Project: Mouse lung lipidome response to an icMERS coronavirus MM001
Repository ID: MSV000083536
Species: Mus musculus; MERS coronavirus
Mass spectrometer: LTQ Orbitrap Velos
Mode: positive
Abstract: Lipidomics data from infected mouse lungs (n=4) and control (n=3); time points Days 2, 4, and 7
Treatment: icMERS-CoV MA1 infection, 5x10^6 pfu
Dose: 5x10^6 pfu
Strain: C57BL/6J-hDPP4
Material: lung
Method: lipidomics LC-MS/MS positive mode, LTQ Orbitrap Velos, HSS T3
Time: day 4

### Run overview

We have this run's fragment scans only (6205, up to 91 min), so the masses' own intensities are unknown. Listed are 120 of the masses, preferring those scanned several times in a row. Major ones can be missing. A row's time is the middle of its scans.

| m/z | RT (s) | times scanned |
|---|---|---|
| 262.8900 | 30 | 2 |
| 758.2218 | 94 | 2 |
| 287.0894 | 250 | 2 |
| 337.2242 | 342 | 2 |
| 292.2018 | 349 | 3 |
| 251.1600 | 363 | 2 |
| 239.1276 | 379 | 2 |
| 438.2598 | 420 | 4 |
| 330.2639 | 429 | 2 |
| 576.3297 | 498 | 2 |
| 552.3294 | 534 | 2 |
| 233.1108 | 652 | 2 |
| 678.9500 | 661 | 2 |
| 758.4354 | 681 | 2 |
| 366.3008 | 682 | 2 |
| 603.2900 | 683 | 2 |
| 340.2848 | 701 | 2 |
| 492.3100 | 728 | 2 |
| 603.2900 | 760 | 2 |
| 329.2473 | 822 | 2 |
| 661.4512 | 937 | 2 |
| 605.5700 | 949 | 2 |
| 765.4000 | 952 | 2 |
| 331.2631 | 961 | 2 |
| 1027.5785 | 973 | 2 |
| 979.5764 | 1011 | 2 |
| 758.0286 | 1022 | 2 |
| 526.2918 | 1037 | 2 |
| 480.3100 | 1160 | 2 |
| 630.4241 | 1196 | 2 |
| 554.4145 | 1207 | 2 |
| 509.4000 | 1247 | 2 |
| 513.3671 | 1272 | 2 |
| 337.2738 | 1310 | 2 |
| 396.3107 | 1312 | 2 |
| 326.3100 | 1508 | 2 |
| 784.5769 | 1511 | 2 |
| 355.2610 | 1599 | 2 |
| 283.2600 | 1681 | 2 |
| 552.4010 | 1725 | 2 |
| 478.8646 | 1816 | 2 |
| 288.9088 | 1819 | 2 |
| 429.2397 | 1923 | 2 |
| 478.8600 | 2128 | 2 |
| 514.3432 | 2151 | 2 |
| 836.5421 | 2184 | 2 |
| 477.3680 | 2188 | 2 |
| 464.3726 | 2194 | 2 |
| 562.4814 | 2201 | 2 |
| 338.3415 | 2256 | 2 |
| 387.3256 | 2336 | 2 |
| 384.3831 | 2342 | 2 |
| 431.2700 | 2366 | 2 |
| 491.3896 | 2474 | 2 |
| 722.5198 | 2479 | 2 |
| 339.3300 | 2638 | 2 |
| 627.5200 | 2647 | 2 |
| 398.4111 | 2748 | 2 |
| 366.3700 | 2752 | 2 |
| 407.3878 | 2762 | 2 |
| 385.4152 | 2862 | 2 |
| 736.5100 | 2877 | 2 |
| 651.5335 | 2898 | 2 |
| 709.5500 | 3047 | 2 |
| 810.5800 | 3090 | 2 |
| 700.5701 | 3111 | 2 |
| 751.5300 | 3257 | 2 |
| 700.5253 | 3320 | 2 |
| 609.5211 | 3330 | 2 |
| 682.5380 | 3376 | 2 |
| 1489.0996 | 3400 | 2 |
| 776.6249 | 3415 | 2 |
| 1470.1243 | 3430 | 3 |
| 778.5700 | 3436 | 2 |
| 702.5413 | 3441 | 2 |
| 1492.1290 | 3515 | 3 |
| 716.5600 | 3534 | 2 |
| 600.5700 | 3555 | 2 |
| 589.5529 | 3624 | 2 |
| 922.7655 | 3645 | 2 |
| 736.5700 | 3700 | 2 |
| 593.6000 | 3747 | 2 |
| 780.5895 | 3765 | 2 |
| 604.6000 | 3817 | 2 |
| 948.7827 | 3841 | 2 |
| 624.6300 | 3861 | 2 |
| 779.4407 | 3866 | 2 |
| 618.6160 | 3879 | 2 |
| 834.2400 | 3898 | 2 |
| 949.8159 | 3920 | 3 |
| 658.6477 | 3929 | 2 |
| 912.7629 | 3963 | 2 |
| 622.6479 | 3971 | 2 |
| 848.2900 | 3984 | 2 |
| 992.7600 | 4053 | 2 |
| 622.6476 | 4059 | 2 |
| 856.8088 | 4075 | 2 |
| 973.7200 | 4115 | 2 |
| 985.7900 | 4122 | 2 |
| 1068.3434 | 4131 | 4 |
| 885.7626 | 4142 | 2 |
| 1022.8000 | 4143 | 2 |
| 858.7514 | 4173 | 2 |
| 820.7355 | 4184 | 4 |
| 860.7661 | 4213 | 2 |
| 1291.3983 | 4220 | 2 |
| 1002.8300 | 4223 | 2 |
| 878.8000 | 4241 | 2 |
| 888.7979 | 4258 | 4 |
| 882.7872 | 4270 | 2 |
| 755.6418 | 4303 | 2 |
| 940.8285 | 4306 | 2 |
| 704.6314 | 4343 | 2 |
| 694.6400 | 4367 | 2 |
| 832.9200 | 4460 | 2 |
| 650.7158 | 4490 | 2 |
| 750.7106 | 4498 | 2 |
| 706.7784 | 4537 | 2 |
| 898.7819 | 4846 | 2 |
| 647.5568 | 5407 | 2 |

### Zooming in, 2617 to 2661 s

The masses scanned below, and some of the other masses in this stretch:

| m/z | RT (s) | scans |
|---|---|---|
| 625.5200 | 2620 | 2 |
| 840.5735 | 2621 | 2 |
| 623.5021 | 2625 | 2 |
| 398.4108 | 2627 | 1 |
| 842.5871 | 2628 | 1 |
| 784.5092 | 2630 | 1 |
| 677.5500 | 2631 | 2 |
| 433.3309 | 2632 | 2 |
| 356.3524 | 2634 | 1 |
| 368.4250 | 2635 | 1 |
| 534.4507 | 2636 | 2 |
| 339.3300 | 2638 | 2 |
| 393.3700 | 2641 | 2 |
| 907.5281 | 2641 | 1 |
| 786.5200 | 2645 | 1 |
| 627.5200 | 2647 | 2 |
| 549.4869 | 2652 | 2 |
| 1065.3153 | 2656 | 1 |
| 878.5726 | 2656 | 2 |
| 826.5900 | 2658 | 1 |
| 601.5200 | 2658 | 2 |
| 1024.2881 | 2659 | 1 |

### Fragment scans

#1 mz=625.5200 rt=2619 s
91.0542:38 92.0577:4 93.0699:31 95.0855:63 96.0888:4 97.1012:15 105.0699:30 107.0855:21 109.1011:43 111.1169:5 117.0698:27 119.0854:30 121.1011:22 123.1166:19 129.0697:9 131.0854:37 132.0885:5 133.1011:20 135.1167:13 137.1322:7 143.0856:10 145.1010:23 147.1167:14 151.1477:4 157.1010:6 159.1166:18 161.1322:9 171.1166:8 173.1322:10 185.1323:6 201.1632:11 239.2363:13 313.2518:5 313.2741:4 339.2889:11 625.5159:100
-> Ion C41H69O4+, likely [M+H-H2O]+ of C41H70O5; structure open. Likely class: Glycerolipids.
Peaks: 625.5159 precursor | 339.2889 C21H39O3+ | 313.2741 C19H37O3+ | 313.2518 C22H33O+ | 239.2363 C16H31O+ | 201.1632 C15H21+ | 185.1323 C14H17+ | 173.1322 C13H17+ | 171.1166 C13H15+ | 161.1322 C12H17+ | 159.1166 C12H15+ | 157.1010 C12H13+ | 151.1477 C11H19+ | 147.1167 C11H15+ | 145.1010 C11H13+ | 143.0856 C11H11+ | 137.1322 C10H17+ | 135.1167 C10H15+ | 133.1011 C10H13+ | 131.0854 C10H11+ | 129.0697 C10H9+ | 123.1166 C9H15+ | 121.1011 C9H13+ | 119.0854 C9H11+ | 117.0698 C9H9+ | 111.1169 C8H15+ | 109.1011 C8H13+ | 107.0855 C8H11+ | 105.0699 C8H9+ | 97.1012 C7H13+ | 95.0855 C7H11+ | 93.0699 C7H9+ | 91.0542 C7H7+

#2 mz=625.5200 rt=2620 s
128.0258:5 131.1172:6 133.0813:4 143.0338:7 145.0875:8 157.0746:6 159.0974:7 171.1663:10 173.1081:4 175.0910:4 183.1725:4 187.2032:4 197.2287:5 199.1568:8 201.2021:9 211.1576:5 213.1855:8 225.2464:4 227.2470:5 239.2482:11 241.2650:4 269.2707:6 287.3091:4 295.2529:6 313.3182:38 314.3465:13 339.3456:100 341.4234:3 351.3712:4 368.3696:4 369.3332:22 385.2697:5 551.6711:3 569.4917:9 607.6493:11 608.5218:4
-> The ion is C41H69O4+. This scan alone may not settle the call.

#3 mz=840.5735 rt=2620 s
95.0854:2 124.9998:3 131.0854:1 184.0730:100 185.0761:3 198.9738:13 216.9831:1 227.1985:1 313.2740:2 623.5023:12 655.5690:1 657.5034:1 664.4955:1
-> A weak lead: PS 40:4, C46H82NO10P, [M+H]+. This scan alone may not settle the call.
Peaks: 184.0730 C5H15NO4P+

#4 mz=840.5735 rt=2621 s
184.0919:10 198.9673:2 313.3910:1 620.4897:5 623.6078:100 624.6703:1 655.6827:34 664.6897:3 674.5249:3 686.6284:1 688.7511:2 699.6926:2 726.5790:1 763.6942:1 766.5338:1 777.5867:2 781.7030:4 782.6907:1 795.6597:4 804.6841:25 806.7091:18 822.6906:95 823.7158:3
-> Ion formula probably C46H83NO10P+. This scan alone may not settle the call. Much of the strong signal is not assigned to this ion.

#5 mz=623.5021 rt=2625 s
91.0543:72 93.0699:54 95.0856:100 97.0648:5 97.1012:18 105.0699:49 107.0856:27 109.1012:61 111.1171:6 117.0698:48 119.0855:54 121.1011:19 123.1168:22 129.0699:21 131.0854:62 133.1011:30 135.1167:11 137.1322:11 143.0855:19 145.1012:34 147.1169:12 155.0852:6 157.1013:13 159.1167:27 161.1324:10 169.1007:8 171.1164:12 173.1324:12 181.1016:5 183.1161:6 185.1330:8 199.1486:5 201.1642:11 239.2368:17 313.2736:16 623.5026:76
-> Ion C41H67O4+, likely [M+H-H2O]+ of C41H68O5; structure open.
Peaks: 623.5026 precursor | 313.2736 C19H37O3+ | 239.2368 C16H31O+ | 201.1642 C15H21+ | 199.1486 C15H19+ | 185.1330 C14H17+ | 183.1161 C14H15+ | 181.1016 C14H13+ | 173.1324 C13H17+ | 171.1164 C13H15+ | 169.1007 C13H13+ | 161.1324 C12H17+ | 159.1167 C12H15+ | 157.1013 C12H13+ | 155.0852 C12H11+ | 147.1169 C11H15+ | 145.1012 C11H13+ | 143.0855 C11H11+ | 137.1322 C10H17+ | 135.1167 C10H15+ | 133.1011 C10H13+ | 131.0854 C10H11+ | 129.0699 C10H9+ | 123.1168 C9H15+ | 121.1011 C9H13+ | 119.0855 C9H11+ | 117.0698 C9H9+ | 111.1171 C8H15+ | 109.1012 C8H13+ | 107.0856 C8H11+ | 105.0699 C8H9+ | 97.1012 C7H13+ | 97.0648 C6H9O+ | 95.0856 C7H11+ | 93.0699 C7H9+ | 91.0543 C7H7+

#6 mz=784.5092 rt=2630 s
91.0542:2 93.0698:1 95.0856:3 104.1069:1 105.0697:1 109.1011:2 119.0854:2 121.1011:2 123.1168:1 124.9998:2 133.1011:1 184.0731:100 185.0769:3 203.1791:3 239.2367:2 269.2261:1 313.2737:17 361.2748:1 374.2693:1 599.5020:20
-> Ion C42H75NO10P+, likely [M+H]+ of C42H74NO10P; structure open.
Peaks: 599.5020 C39H67O4+ loss of C3H8NO6P | 313.2737 C19H37O3+ | 184.0731 C5H15NO4P+

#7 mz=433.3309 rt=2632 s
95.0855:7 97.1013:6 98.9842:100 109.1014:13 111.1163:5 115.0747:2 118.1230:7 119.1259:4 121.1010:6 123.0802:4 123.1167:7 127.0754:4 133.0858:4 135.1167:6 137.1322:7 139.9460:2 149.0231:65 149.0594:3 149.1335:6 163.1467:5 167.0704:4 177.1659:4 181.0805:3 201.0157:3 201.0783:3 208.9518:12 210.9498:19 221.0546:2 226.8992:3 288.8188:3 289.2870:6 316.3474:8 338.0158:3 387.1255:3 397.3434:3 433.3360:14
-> Ion formula probably C27H45O4+.

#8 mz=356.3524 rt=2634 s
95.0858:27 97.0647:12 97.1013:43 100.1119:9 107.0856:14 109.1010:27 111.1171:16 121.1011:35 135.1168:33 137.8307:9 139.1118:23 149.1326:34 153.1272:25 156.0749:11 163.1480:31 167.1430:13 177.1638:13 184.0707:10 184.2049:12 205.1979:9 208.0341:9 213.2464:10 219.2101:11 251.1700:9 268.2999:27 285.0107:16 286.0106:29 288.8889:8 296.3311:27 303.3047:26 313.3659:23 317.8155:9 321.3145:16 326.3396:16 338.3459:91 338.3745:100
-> Ion formula probably C22H46NO2+.
Peaks: 326.3396 C21H44NO+ loss of CH2O | 321.3145 C22H41O+ loss of H2O + NH3 | 303.3047 C22H39+ loss of 2 H2O + NH3 | 296.3311 C20H42N+ loss of C2H4O2 | 268.2999 C18H38N+ loss of C4H8O2 | 184.2049 C12H26N+ loss of C10H20O2 | 177.1638 C13H21+ | 167.1430 C11H19O+ | 163.1480 C12H19+ | 153.1272 C10H17O+ | 149.1326 C11H17+ | 139.1118 C9H15O+ | 135.1168 C10H15+ | 121.1011 C9H13+ | 111.1171 C8H15+ | 109.1010 C8H13+ | 107.0856 C8H11+ | 100.1119 C6H14N+ | 97.1013 C7H13+ | 97.0647 C6H9O+ | 95.0858 C7H11+

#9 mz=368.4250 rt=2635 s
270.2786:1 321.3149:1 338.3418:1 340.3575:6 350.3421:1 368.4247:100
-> Ion formula probably C25H54N+.

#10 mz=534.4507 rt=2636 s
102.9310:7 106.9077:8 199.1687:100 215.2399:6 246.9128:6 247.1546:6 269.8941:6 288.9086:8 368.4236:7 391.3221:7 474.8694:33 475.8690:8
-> Ion formula probably C33H60NO4+.
Peaks: 391.3221 C25H43O3+ loss of C8H17NO | 368.4236 C25H54N+ loss of C8H6O4 | 199.1687 C12H23O2+

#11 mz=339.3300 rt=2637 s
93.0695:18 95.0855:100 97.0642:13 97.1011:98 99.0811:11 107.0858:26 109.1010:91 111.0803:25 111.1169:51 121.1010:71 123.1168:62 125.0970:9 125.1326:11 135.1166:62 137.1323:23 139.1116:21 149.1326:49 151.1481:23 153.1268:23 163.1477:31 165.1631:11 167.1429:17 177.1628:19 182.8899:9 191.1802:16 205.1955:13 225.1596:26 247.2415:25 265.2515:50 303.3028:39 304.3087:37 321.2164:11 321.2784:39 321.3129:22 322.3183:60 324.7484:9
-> By mass alone: 137.1323 C10H17+, 135.1166 C10H15+, 125.1326 C9H17+, 125.0970 C8H13O+, 123.1168 C9H15+, 121.1010 C9H13+, 111.1169 C8H15+, 109.1010 C8H13+, 107.0858 C8H11+, 99.0811 C6H11O+, 97.1011 C7H13+, 95.0855 C7H11+, 93.0695 C7H9+. No formula scored well. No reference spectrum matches.

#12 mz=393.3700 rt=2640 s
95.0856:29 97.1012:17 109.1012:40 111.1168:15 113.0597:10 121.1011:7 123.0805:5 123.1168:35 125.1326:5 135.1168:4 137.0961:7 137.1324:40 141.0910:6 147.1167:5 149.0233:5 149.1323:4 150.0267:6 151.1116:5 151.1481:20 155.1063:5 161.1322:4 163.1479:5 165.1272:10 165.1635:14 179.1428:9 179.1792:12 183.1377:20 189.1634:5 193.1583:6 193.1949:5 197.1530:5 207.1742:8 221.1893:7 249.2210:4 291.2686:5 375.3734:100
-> By mass alone: 165.1635 C12H21+, 163.1479 C12H19+, 151.1481 C11H19+, 137.1324 C10H17+, 123.1168 C9H15+, 121.1011 C9H13+, 111.1168 C8H15+, 109.1012 C8H13+, 97.1012 C7H13+, 95.0856 C7H11+. No formula scored well. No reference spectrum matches.

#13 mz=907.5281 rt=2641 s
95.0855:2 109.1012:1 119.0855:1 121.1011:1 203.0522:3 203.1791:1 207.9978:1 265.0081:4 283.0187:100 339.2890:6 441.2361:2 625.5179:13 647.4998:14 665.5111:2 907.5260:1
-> Ion C47H81NaO13P+, likely [M+Na]+ of C47H81O13P; structure open. Likely class: Glycerophospholipids.
Peaks: 907.5260 precursor | 283.0187 C6H13NaO9P+ | 265.0081 C6H11NaO8P+

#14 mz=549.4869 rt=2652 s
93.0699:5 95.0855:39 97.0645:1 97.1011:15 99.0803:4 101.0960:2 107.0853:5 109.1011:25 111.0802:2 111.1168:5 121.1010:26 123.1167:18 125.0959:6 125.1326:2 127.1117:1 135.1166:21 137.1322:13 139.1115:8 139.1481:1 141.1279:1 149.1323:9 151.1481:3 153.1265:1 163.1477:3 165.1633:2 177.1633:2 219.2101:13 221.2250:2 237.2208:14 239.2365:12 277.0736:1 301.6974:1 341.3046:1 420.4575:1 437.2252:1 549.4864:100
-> Ion C35H65O4+, likely [M+H-H2O]+ of C35H66O5; structure open.
Peaks: 549.4864 precursor | 239.2365 C16H31O+ | 237.2208 C16H29O+ | 221.2250 C16H29+ | 219.2101 C16H27+ | 165.1633 C12H21+ | 163.1477 C12H19+ | 151.1481 C11H19+ | 149.1323 C11H17+ | 139.1115 C9H15O+ | 137.1322 C10H17+ | 135.1166 C10H15+ | 125.1326 C9H17+ | 125.0959 C8H13O+ | 123.1167 C9H15+ | 121.1010 C9H13+ | 111.1168 C8H15+ | 111.0802 C7H11O+ | 109.1011 C8H13+ | 107.0853 C8H11+ | 101.0960 C6H13O+ | 99.0803 C6H11O+ | 97.1011 C7H13+ | 95.0855 C7H11+ | 93.0699 C7H9+

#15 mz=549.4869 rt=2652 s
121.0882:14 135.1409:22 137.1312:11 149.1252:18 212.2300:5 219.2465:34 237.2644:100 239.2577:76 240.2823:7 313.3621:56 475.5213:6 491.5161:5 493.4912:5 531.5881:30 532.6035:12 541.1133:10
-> The ion is C35H65O4+. This scan alone may not settle the call.

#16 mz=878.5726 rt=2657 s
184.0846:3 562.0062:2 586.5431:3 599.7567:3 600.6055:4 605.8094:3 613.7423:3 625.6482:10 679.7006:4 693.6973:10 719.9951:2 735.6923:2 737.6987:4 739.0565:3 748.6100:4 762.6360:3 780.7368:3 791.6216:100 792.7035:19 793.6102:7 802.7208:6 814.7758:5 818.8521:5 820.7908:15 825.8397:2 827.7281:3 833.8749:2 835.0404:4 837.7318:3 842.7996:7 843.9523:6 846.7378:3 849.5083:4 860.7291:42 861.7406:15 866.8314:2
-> The ion is C52H81NO8P+. This scan alone may not settle the call. Much of the strong signal is not assigned to this ion.

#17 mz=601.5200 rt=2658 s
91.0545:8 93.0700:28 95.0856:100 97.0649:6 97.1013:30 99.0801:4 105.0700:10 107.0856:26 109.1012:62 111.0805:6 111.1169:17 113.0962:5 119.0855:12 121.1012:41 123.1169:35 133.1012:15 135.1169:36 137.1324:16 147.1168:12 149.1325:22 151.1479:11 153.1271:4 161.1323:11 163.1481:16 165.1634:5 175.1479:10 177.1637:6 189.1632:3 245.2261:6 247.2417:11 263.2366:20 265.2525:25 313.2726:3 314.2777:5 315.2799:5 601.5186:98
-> Ion C39H69O4+, likely [M+H-H2O]+ of C39H70O5; structure open.
Peaks: 601.5186 precursor | 265.2525 C18H33O+ | 263.2366 C18H31O+ | 247.2417 C18H31+ | 245.2261 C18H29+ | 177.1637 C13H21+ | 175.1479 C13H19+ | 165.1634 C12H21+ | 163.1481 C12H19+ | 161.1323 C12H17+ | 153.1271 C10H17O+ | 151.1479 C11H19+ | 149.1325 C11H17+ | 147.1168 C11H15+ | 137.1324 C10H17+ | 135.1169 C10H15+ | 133.1012 C10H13+ | 123.1169 C9H15+ | 121.1012 C9H13+ | 119.0855 C9H11+ | 113.0962 C7H13O+ | 111.1169 C8H15+ | 111.0805 C7H11O+ | 109.1012 C8H13+ | 107.0856 C8H11+ | 105.0700 C8H9+ | 99.0801 C6H11O+ | 97.1013 C7H13+ | 97.0649 C6H9O+ | 95.0856 C7H11+ | 93.0700 C7H9+ | 91.0545 C7H7+

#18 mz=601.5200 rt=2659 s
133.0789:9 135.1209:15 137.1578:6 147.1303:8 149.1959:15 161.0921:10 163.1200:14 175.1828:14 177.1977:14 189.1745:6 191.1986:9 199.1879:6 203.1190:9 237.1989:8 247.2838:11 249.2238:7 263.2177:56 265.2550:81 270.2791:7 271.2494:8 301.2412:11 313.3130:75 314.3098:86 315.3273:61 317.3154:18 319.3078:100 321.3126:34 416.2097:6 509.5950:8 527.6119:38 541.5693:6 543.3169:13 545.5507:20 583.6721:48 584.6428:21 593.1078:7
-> Ion formula probably C39H69O4+. This scan alone may not settle the call.

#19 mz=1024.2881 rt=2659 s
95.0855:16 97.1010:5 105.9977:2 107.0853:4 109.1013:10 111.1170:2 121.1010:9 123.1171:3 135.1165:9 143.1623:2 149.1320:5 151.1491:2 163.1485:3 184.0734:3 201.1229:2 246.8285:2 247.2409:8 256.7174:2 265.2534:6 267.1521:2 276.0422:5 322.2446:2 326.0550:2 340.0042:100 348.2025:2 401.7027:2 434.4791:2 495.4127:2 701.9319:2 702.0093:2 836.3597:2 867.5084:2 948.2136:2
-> By mass alone: 135.1165 C10H15+, 121.1010 C9H13+, 109.1013 C8H13+, 97.1010 C7H13+, 95.0855 C7H11+. No formula scored well. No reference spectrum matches.

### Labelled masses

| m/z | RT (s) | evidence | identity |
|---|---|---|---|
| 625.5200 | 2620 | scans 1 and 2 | probably C41H70O5 [M+H-H2O]+ |
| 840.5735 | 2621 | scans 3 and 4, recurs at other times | tentatively PS 40:4, C46H82NO10P [M+H]+ (perhaps background, or a peak's tail) |
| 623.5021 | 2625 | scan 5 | probably C41H68O5 [M+H-H2O]+ |
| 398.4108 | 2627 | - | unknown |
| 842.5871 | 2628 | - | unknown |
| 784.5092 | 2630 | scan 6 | probably C42H74NO10P [M+H]+ |
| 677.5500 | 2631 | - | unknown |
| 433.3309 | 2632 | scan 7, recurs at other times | tentatively C27H45O4+ (perhaps background, or a peak's tail) |
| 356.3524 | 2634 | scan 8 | tentatively C22H46NO2+ |
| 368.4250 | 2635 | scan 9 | tentatively C25H54N+ |
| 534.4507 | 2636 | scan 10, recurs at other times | tentatively C33H60NO4+ (perhaps background, or a peak's tail) |
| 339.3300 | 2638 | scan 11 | unknown |
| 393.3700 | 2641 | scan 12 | unknown |
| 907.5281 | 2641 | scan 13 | probably C47H81O13P [M+Na]+ |
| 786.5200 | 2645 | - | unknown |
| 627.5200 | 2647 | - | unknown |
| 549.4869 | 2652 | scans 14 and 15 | probably C35H66O5 [M+H-H2O]+ |
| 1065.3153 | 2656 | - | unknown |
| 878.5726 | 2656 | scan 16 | probably C52H81NO8P+ (the spectrum may be mixed) |
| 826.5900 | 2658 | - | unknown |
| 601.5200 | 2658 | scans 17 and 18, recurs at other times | probably C39H70O5 [M+H-H2O]+ (perhaps background, or a peak's tail) |
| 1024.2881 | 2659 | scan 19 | unknown |